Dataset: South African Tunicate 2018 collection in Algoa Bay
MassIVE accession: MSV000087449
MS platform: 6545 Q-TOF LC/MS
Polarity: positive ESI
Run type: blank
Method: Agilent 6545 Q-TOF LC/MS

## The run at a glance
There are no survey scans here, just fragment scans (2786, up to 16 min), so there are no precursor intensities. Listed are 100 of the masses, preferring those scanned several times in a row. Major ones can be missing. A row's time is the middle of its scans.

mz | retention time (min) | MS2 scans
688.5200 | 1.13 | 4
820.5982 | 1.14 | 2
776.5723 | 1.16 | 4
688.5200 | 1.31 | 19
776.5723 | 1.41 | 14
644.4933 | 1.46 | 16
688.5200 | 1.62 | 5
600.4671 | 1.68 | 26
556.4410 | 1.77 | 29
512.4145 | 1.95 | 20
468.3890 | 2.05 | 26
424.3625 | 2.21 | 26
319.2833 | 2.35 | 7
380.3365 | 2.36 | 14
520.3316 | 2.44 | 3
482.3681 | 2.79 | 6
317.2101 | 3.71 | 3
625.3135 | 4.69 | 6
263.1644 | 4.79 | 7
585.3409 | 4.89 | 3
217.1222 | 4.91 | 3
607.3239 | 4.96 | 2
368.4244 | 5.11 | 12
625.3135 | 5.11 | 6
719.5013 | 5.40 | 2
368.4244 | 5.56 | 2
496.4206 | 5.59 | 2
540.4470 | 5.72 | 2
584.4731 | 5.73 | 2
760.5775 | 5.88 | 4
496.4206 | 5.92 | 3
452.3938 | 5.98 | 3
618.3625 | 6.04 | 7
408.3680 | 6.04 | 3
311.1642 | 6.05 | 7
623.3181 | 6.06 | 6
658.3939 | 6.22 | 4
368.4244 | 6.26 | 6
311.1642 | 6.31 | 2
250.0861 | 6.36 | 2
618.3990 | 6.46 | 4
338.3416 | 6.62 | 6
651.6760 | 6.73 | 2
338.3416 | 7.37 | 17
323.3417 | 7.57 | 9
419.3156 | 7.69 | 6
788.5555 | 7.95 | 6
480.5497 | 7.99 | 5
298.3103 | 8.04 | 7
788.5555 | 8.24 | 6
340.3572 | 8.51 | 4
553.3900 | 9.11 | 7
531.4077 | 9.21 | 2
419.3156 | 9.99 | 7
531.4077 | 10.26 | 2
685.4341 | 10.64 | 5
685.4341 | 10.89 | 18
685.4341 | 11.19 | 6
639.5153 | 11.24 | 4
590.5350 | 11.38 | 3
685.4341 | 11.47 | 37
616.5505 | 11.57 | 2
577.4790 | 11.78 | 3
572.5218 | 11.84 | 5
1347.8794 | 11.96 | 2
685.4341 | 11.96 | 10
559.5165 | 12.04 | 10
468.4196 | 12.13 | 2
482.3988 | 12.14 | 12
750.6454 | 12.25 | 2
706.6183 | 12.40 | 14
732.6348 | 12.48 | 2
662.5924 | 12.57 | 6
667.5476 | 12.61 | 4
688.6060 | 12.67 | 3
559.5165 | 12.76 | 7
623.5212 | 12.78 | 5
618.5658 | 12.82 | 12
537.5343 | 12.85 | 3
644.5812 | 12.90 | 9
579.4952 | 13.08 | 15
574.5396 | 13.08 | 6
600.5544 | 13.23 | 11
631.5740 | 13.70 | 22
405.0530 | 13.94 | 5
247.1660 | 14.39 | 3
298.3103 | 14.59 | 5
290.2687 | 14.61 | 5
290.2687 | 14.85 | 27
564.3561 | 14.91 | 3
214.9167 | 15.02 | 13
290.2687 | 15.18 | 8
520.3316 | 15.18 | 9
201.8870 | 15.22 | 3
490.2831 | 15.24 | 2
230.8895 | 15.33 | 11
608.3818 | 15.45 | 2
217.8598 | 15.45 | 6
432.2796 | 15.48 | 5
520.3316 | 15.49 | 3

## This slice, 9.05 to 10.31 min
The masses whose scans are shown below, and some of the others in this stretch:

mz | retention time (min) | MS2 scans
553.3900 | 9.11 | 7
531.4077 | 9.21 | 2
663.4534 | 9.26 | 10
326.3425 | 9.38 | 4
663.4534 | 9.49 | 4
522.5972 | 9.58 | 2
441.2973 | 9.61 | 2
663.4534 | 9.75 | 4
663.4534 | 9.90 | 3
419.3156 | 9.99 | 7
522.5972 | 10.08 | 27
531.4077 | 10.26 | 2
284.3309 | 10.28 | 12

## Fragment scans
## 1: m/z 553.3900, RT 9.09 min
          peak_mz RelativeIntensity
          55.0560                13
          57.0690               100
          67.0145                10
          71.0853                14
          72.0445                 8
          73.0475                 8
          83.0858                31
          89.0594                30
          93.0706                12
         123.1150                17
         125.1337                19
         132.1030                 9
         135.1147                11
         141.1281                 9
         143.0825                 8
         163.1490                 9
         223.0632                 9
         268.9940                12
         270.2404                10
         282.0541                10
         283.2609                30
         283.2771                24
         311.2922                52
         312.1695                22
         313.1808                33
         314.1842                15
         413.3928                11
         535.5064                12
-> Best ion formula, uncertain: C30H58NaO5S+. This scan alone may not settle the call.
Candidates for C30H58O5S [M+Na]+, with the chance of each:
- Didodecyl 3,3'-sulphinylbispropionate, CCCCCCCCCCCCOC(=O)CC[S+]([O-])CCC(=O)OCCCCCCCCCCCC, p=0.24
- other, p=0.76
Peaks:
- 57.0690: C4H9+
- 67.0145: C2H4NaO+
- 71.0853: C5H11+
- 83.0858: C6H11+
- 93.0706: C7H9+
- 141.1281: C9H17O+
- 163.1490: C12H19+
- 223.0632: C8H15O5S+
- 313.1808: C15H30NaO3S+

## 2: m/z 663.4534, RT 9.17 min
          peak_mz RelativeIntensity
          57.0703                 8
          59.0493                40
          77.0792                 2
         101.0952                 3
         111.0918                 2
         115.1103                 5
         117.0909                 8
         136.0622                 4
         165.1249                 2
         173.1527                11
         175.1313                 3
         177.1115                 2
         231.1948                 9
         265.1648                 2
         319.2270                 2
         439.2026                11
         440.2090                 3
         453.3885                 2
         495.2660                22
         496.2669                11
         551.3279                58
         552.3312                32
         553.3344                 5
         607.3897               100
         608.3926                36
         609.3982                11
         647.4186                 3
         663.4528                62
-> Formula C42H63O4P, ion [M+H]+. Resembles Tris(2,4-di-tert-butylphenyl)phosphate (CC(C)(C)c1ccc(OP(=O)(Oc2ccc(C(C)(C)C)cc2C(C)(C)C)Oc2ccc(C(C)(C)C)cc2C(C)(C)C)c(C(C)(C)C)c1) but not peak for peak; possibly an isomer.
Peaks:
- 439.2026: C26H32O4P+
- 495.2660: C30H40O4P+
- 551.3279: C34H48O4P+
- 607.3897: C38H56O4P+ loss of C4H8
- 663.4528: C42H64O4P+ (precursor)

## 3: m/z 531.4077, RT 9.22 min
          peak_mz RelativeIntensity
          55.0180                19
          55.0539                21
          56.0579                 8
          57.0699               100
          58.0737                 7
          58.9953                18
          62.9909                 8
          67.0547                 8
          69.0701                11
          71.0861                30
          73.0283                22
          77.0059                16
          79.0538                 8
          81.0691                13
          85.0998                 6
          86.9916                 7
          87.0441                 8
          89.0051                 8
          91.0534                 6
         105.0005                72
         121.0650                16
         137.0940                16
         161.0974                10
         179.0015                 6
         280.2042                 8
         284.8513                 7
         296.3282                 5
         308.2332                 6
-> Ion C30H59O5S+, likely [M+H]+ of C30H58O5S; structure open. Likely class: Carboxylic acids and derivatives.
Candidates for C30H58O5S [M+H]+, with the chance of each:
- Didodecyl 3,3'-sulphinylbispropionate, CCCCCCCCCCCCOC(=O)CC[S+]([O-])CCC(=O)OCCCCCCCCCCCC, p=0.13
- other, p=0.87
Peaks:
- 55.0180: C3H3O+
- 55.0539: C4H7+
- 57.0699: C4H9+
- 58.9953: C2H3S+
- 67.0547: C5H7+
- 69.0701: C5H9+
- 71.0861: C5H11+
- 73.0283: C3H5O2+
- 77.0059: C2H5OS+
- 79.0538: C6H7+
- 81.0691: C6H9+
- 87.0441: C4H7O2+
- 89.0051: C3H5OS+
- 91.0534: C7H7+
- 105.0005: C3H5O2S+
- 121.0650: C8H9O+
- 179.0015: C5H7O5S+

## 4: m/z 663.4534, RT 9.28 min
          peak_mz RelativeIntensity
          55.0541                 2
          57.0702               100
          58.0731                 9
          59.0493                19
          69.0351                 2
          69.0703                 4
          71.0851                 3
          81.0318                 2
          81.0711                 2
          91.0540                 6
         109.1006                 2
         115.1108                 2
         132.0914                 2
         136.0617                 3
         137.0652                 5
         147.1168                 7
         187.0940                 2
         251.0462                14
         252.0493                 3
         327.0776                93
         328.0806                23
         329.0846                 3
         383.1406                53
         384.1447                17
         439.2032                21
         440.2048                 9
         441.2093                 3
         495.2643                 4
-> Ion C42H64O4P+, likely [M+H]+ of C42H63O4P; structure open. Likely class: Organic phosphoric acids and derivatives.
Candidates for C42H63O4P [M+H]+, with the chance of each:
- Tris(2,4-di-tert-butylphenyl)phosphate, CC(C)(C)c1ccc(OP(=O)(Oc2ccc(C(C)(C)C)cc2C(C)(C)C)Oc2ccc(C(C)(C)C)cc2C(C)(C)C)c(C(C)(C)C)c1, p=0.46
- tris[2-(2,4,4-trimethylpentan-2-yl)phenyl] phosphate, CC(C)(C)CC(C)(C)c1ccccc1OP(=O)(Oc1ccccc1C(C)(C)CC(C)(C)C)Oc1ccccc1C(C)(C)CC(C)(C)C, p=0.05
- other, p=0.49
Peaks:
- 57.0702: C4H9+
- 59.0493: C3H7O+
- 69.0703: C5H9+
- 91.0540: C7H7+
- 147.1168: C11H15+
- 251.0462: C12H12O4P+
- 327.0776: C18H16O4P+
- 383.1406: C22H24O4P+
- 439.2032: C26H32O4P+
- 495.2643: C30H40O4P+

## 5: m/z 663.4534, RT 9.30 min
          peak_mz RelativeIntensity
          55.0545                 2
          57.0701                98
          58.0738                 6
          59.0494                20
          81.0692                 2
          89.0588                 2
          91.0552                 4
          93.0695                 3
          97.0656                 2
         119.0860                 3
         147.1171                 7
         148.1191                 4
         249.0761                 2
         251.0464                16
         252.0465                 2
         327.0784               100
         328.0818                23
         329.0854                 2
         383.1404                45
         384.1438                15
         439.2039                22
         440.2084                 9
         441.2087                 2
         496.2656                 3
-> Ion C42H64O4P+, likely [M+H]+ of C42H63O4P; structure open.
Candidates for C42H63O4P [M+H]+, with the chance of each:
- Tris(2,4-di-tert-butylphenyl)phosphate, CC(C)(C)c1ccc(OP(=O)(Oc2ccc(C(C)(C)C)cc2C(C)(C)C)Oc2ccc(C(C)(C)C)cc2C(C)(C)C)c(C(C)(C)C)c1, p=0.46
- tris[2-(2,4,4-trimethylpentan-2-yl)phenyl] phosphate, CC(C)(C)CC(C)(C)c1ccccc1OP(=O)(Oc1ccccc1C(C)(C)CC(C)(C)C)Oc1ccccc1C(C)(C)CC(C)(C)C, p=0.05
- other, p=0.49
Peaks:
- 57.0701: C4H9+
- 59.0494: C3H7O+
- 91.0552: C7H7+
- 147.1171: C11H15+
- 251.0464: C12H12O4P+
- 383.1404: C22H24O4P+
- 439.2039: C26H32O4P+

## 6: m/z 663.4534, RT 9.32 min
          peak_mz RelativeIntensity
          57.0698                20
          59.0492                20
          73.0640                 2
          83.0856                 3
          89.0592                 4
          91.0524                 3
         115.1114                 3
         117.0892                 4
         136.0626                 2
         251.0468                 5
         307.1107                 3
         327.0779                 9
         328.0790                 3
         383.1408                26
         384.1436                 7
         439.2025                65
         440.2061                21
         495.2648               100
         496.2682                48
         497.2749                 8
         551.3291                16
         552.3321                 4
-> [M+H]+ of C42H63O4P, probably Tris(2,4-di-tert-butylphenyl)phosphate, CC(C)(C)c1ccc(OP(=O)(Oc2ccc(C(C)(C)C)cc2C(C)(C)C)Oc2ccc(C(C)(C)C)cc2C(C)(C)C)c(C(C)(C)C)c1.
Candidates for C42H63O4P [M+H]+, with the chance of each:
- Tris(2,4-di-tert-butylphenyl)phosphate, CC(C)(C)c1ccc(OP(=O)(Oc2ccc(C(C)(C)C)cc2C(C)(C)C)Oc2ccc(C(C)(C)C)cc2C(C)(C)C)c(C(C)(C)C)c1, p=0.80
- other, p=0.20
Peaks:
- 57.0698: C4H9+ (*C(C)(C)C)
- 59.0492: C3H7O+
- 251.0468: C12H12O4P+
- 327.0779: C18H16O4P+
- 383.1408: C22H24O4P+
- 439.2025: C26H32O4P+
- 495.2648: C30H40O4P+
- 551.3291: C34H48O4P+

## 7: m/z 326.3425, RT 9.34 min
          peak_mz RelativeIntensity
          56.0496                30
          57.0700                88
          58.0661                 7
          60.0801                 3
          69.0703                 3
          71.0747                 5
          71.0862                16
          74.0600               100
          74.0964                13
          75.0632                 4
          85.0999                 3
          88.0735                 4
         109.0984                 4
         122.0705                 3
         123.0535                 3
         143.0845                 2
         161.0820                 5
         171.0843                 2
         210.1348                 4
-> Composition C21H44NO+; not identified further.
Peaks:
- 56.0496: C3H6N+
- 57.0700: C4H9+
- 58.0661: C3H8N+
- 71.0862: C5H11+
- 74.0600: C3H8NO+
- 74.0964: C4H12N+

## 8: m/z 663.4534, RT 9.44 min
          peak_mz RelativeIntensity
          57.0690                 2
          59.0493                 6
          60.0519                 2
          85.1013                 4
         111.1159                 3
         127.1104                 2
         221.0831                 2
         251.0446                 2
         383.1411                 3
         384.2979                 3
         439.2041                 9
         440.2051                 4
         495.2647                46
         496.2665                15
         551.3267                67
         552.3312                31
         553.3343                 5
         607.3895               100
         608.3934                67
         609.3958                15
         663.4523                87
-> Level 2: Tris(2,4-di-tert-butylphenyl)phosphate | C42H63O4P | [M+H]+ | CC(C)(C)c1ccc(OP(=O)(Oc2ccc(C(C)(C)C)cc2C(C)(C)C)Oc2ccc(C(C)(C)C)cc2C(C)(C)C)c(C(C)(C)C)c1 No standard was run, so an isomer is possible.
Peaks:
- 383.1411: C22H24O4P+
- 439.2041: C26H32O4P+
- 495.2647: C30H40O4P+
- 551.3267: C34H48O4P+
- 607.3895: C38H56O4P+ loss of C4H8
- 663.4523: C42H64O4P+ (precursor)

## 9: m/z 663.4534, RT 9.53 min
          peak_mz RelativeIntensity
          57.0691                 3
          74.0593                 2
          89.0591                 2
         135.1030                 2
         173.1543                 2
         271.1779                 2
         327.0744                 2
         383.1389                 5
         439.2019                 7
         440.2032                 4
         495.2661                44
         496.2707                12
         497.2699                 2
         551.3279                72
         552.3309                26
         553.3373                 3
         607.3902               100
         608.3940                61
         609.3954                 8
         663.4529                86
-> Tris(2,4-di-tert-butylphenyl)phosphate, C42H63O4P, [M+H]+, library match (level 2). SMILES CC(C)(C)c1ccc(OP(=O)(Oc2ccc(C(C)(C)C)cc2C(C)(C)C)Oc2ccc(C(C)(C)C)cc2C(C)(C)C)c(C(C)(C)C)c1 Isomers are not excluded.
Peaks:
- 383.1389: C22H24O4P+
- 439.2019: C26H32O4P+
- 495.2661: C30H40O4P+
- 551.3279: C34H48O4P+
- 607.3902: C38H56O4P+ loss of C4H8
- 663.4529: C42H64O4P+ (precursor)

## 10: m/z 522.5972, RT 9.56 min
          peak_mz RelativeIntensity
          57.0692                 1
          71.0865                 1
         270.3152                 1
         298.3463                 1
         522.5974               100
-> Composition C36H76N+; not identified further.
Candidates for C36H76N [M]+, with the chance of each:
- hexadecyl-dimethyl-octadecylazanium, CCCCCCCCCCCCCCCCCC[N+](C)(C)CCCCCCCCCCCCCCCC, p=0.18
- other, p=0.82
Peaks:
- 57.0692: C4H9+
- 71.0865: C5H11+
- 270.3152: C18H40N+
- 298.3463: C20H44N+
- 522.5974: C36H76N+ (precursor)

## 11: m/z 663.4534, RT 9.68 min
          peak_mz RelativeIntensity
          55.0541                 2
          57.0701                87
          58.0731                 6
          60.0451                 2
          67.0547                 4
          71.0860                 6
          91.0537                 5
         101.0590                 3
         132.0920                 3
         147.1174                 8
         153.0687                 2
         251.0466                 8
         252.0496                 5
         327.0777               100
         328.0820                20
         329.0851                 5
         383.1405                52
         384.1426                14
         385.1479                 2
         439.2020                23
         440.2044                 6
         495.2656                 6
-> Ion C42H64O4P+, likely [M+H]+ of C42H63O4P; structure open.
Candidates for C42H63O4P [M+H]+, with the chance of each:
- Tris(2,4-di-tert-butylphenyl)phosphate, CC(C)(C)c1ccc(OP(=O)(Oc2ccc(C(C)(C)C)cc2C(C)(C)C)Oc2ccc(C(C)(C)C)cc2C(C)(C)C)c(C(C)(C)C)c1, p=0.47
- tris[2-(2,4,4-trimethylpentan-2-yl)phenyl] phosphate, CC(C)(C)CC(C)(C)c1ccccc1OP(=O)(Oc1ccccc1C(C)(C)CC(C)(C)C)Oc1ccccc1C(C)(C)CC(C)(C)C, p=0.05
- other, p=0.48
Peaks:
- 57.0701: C4H9+
- 71.0860: C5H11+
- 91.0537: C7H7+
- 147.1174: C11H15+
- 251.0466: C12H12O4P+
- 327.0777: C18H16O4P+
- 383.1405: C22H24O4P+
- 439.2020: C26H32O4P+
- 495.2656: C30H40O4P+

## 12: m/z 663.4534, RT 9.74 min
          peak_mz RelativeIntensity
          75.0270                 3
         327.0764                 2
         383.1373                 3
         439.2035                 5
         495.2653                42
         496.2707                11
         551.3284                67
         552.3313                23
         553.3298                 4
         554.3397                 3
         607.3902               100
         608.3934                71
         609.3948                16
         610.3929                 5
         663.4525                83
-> [M+H]+ of Tris(2,4-di-tert-butylphenyl)phosphate (C42H63O4P); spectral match. CC(C)(C)c1cc(C(C)(C)C)ccc1OP(=O)(Oc1ccc(C(C)(C)C)cc1C(C)(C)C)Oc1ccc(C(C)(C)C)cc1C(C)(C)C.
Peaks:
- 327.0764: C18H16O4P+
- 439.2035: C26H32O4P+
- 495.2653: C30H40O4P+
- 551.3284: C34H48O4P+
- 607.3902: C38H56O4P+ loss of C4H8
- 663.4525: C42H64O4P+ (precursor)

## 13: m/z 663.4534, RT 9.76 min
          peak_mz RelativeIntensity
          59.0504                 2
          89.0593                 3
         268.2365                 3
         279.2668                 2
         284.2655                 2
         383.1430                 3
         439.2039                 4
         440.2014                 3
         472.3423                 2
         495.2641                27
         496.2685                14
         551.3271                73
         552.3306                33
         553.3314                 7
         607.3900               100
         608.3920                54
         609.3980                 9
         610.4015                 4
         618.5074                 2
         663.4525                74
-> Putatively Tris(2,4-di-tert-butylphenyl)phosphate (C42H63O4P, [M+H]+): CC(C)(C)c1ccc(OP(=O)(Oc2ccc(C(C)(C)C)cc2C(C)(C)C)Oc2ccc(C(C)(C)C)cc2C(C)(C)C)c(C(C)(C)C)c1 Isomers are not excluded.
Peaks:
- 439.2039: C26H32O4P+
- 495.2641: C30H40O4P+
- 551.3271: C34H48O4P+
- 607.3900: C38H56O4P+ loss of C4H8
- 663.4525: C42H64O4P+ (precursor)

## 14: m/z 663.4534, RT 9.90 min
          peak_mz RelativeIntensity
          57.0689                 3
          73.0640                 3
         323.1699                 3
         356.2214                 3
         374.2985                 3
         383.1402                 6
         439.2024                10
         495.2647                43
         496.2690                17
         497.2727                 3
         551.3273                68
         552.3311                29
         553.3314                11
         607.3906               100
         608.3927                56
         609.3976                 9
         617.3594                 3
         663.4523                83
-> Neutral formula C42H63O4P ([M+H]+); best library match Tris(2,4-di-tert-butylphenyl)phosphate, SMILES CC(C)(C)c1ccc(OP(=O)(Oc2ccc(C(C)(C)C)cc2C(C)(C)C)Oc2ccc(C(C)(C)C)cc2C(C)(C)C)c(C(C)(C)C)c1. A positional isomer or stereoisomer could give the same spectrum.
Peaks:
- 383.1402: C22H24O4P+
- 439.2024: C26H32O4P+
- 495.2647: C30H40O4P+
- 551.3273: C34H48O4P+
- 607.3906: C38H56O4P+ loss of C4H8
- 663.4523: C42H64O4P+ (precursor)

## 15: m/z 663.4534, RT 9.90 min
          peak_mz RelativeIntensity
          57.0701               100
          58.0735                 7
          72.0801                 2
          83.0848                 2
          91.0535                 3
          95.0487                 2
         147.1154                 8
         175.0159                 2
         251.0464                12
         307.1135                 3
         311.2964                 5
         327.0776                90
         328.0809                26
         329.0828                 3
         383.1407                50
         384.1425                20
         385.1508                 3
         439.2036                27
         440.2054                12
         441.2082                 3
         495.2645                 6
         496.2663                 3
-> Ion C42H64O4P+, likely [M+H]+ of C42H63O4P; structure open.
Candidates for C42H63O4P [M+H]+, with the chance of each:
- Tris(2,4-di-tert-butylphenyl)phosphate, CC(C)(C)c1ccc(OP(=O)(Oc2ccc(C(C)(C)C)cc2C(C)(C)C)Oc2ccc(C(C)(C)C)cc2C(C)(C)C)c(C(C)(C)C)c1, p=0.46
- tris[2-(2,4,4-trimethylpentan-2-yl)phenyl] phosphate, CC(C)(C)CC(C)(C)c1ccccc1OP(=O)(Oc1ccccc1C(C)(C)CC(C)(C)C)Oc1ccccc1C(C)(C)CC(C)(C)C, p=0.05
- other, p=0.49
Peaks:
- 57.0701: C4H9+
- 251.0464: C12H12O4P+
- 327.0776: C18H16O4P+
- 383.1407: C22H24O4P+
- 439.2036: C26H32O4P+
- 495.2645: C30H40O4P+

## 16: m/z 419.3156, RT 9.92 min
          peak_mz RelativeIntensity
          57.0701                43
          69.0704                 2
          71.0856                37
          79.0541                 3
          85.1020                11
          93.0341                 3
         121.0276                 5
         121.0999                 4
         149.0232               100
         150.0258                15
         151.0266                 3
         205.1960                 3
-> [M+H]+ of Diisononyl phthalate (C26H42O4); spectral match. CC(C)CCCCCCOC(=O)c1ccccc1C(=O)OCCCCCCC(C)C Stereochemistry is not determined.
Peaks:
- 57.0701: C4H9+
- 71.0856: C5H11+
- 85.1020: C6H13+
- 93.0341: C6H5O+
- 121.0276: C7H5O2+
- 149.0232: C8H5O3+

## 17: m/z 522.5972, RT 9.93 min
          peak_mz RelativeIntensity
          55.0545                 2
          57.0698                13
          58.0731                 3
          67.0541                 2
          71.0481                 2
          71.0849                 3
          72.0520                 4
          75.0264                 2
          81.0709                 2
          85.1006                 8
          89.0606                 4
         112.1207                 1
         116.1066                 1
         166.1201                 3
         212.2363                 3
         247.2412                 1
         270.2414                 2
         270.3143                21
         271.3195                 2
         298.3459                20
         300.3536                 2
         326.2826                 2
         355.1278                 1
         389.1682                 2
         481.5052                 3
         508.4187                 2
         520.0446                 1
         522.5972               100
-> Composition C36H76N+; not identified further.
Peaks:
- 55.0545: C4H7+
- 57.0698: C4H9+
- 71.0849: C5H11+
- 85.1006: C6H13+
- 212.2363: C14H30N+
- 270.3143: C18H40N+
- 298.3459: C20H44N+
- 522.5972: C36H76N+ (precursor)

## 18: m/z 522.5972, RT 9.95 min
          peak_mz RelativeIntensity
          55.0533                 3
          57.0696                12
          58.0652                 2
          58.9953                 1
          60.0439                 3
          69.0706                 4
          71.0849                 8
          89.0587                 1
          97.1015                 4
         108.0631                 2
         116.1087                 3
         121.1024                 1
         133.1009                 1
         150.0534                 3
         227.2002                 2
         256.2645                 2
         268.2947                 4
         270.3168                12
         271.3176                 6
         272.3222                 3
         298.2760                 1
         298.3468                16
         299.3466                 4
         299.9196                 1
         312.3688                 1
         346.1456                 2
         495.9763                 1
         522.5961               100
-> Composition C36H76N+; not identified further. Likely class: Organonitrogen compounds.
Peaks:
- 55.0533: C4H7+
- 57.0696: C4H9+
- 58.0652: C3H8N+
- 69.0706: C5H9+
- 71.0849: C5H11+
- 97.1015: C7H13+
- 270.3168: C18H40N+
- 298.3468: C20H44N+
- 522.5961: C36H76N+ (precursor)

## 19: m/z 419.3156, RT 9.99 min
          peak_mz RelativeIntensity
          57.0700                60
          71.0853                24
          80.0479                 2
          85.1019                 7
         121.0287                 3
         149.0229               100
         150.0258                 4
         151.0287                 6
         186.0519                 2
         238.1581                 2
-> Level 2: Diisononyl phthalate | C26H42O4 | [M+H]+ | c1(C(=O)OCCCCCCC(C)C)ccccc1C(=O)OCCCCCCC(C)C Stereochemistry is not determined.
Peaks:
- 57.0700: C4H9+
- 71.0853: C5H11+
- 85.1019: C6H13+
- 121.0287: C7H5O2+
- 149.0229: C8H5O3+

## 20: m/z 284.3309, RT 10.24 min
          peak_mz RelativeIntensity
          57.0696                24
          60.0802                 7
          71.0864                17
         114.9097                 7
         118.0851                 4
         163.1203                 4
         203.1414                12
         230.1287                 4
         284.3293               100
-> Composition C19H42N+; not identified further. This scan alone may not settle the call.
Peaks:
- 57.0696: C4H9+
- 60.0802: C3H10N+
- 71.0864: C5H11+
- 284.3293: C19H42N+ (precursor)

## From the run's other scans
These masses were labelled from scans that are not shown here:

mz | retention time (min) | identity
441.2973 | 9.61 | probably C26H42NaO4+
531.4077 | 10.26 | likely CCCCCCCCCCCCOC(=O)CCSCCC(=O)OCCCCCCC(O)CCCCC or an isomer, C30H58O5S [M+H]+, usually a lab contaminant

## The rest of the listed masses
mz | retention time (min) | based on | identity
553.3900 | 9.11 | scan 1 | tentatively C30H58NaO5S+
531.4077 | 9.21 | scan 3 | probably C30H58O5S [M+H]+
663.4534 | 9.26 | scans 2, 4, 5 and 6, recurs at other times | likely Tris(2,4-di-tert-butylphenyl)phosphate, C42H63O4P [M+H]+, usually a lab contaminant (perhaps background, or a peak's tail)
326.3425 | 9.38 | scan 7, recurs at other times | C21H44NO+ (perhaps background, or a peak's tail)
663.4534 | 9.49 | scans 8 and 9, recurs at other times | putatively Tris(2,4-di-tert-butylphenyl)phosphate, C42H63O4P [M+H]+, usually a lab contaminant (perhaps background, or a peak's tail)
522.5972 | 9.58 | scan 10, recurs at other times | C36H76N+ (perhaps background, or a peak's tail)
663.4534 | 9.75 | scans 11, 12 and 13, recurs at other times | putatively Tris(2,4-di-tert-butylphenyl)phosphate, C42H63O4P [M+H]+, usually a lab contaminant (perhaps background, or a peak's tail)
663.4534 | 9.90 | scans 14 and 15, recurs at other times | putatively Tris(2,4-di-tert-butylphenyl)phosphate, C42H63O4P [M+H]+, usually a lab contaminant (perhaps background, or a peak's tail)
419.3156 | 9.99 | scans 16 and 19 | putatively Diisononyl phthalate or an isomer, C26H42O4 [M+H]+, usually a lab contaminant
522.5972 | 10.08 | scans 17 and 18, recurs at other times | C36H76N+ (perhaps background, or a peak's tail)
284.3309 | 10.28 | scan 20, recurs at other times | probably C19H42N+ (perhaps background, or a peak's tail)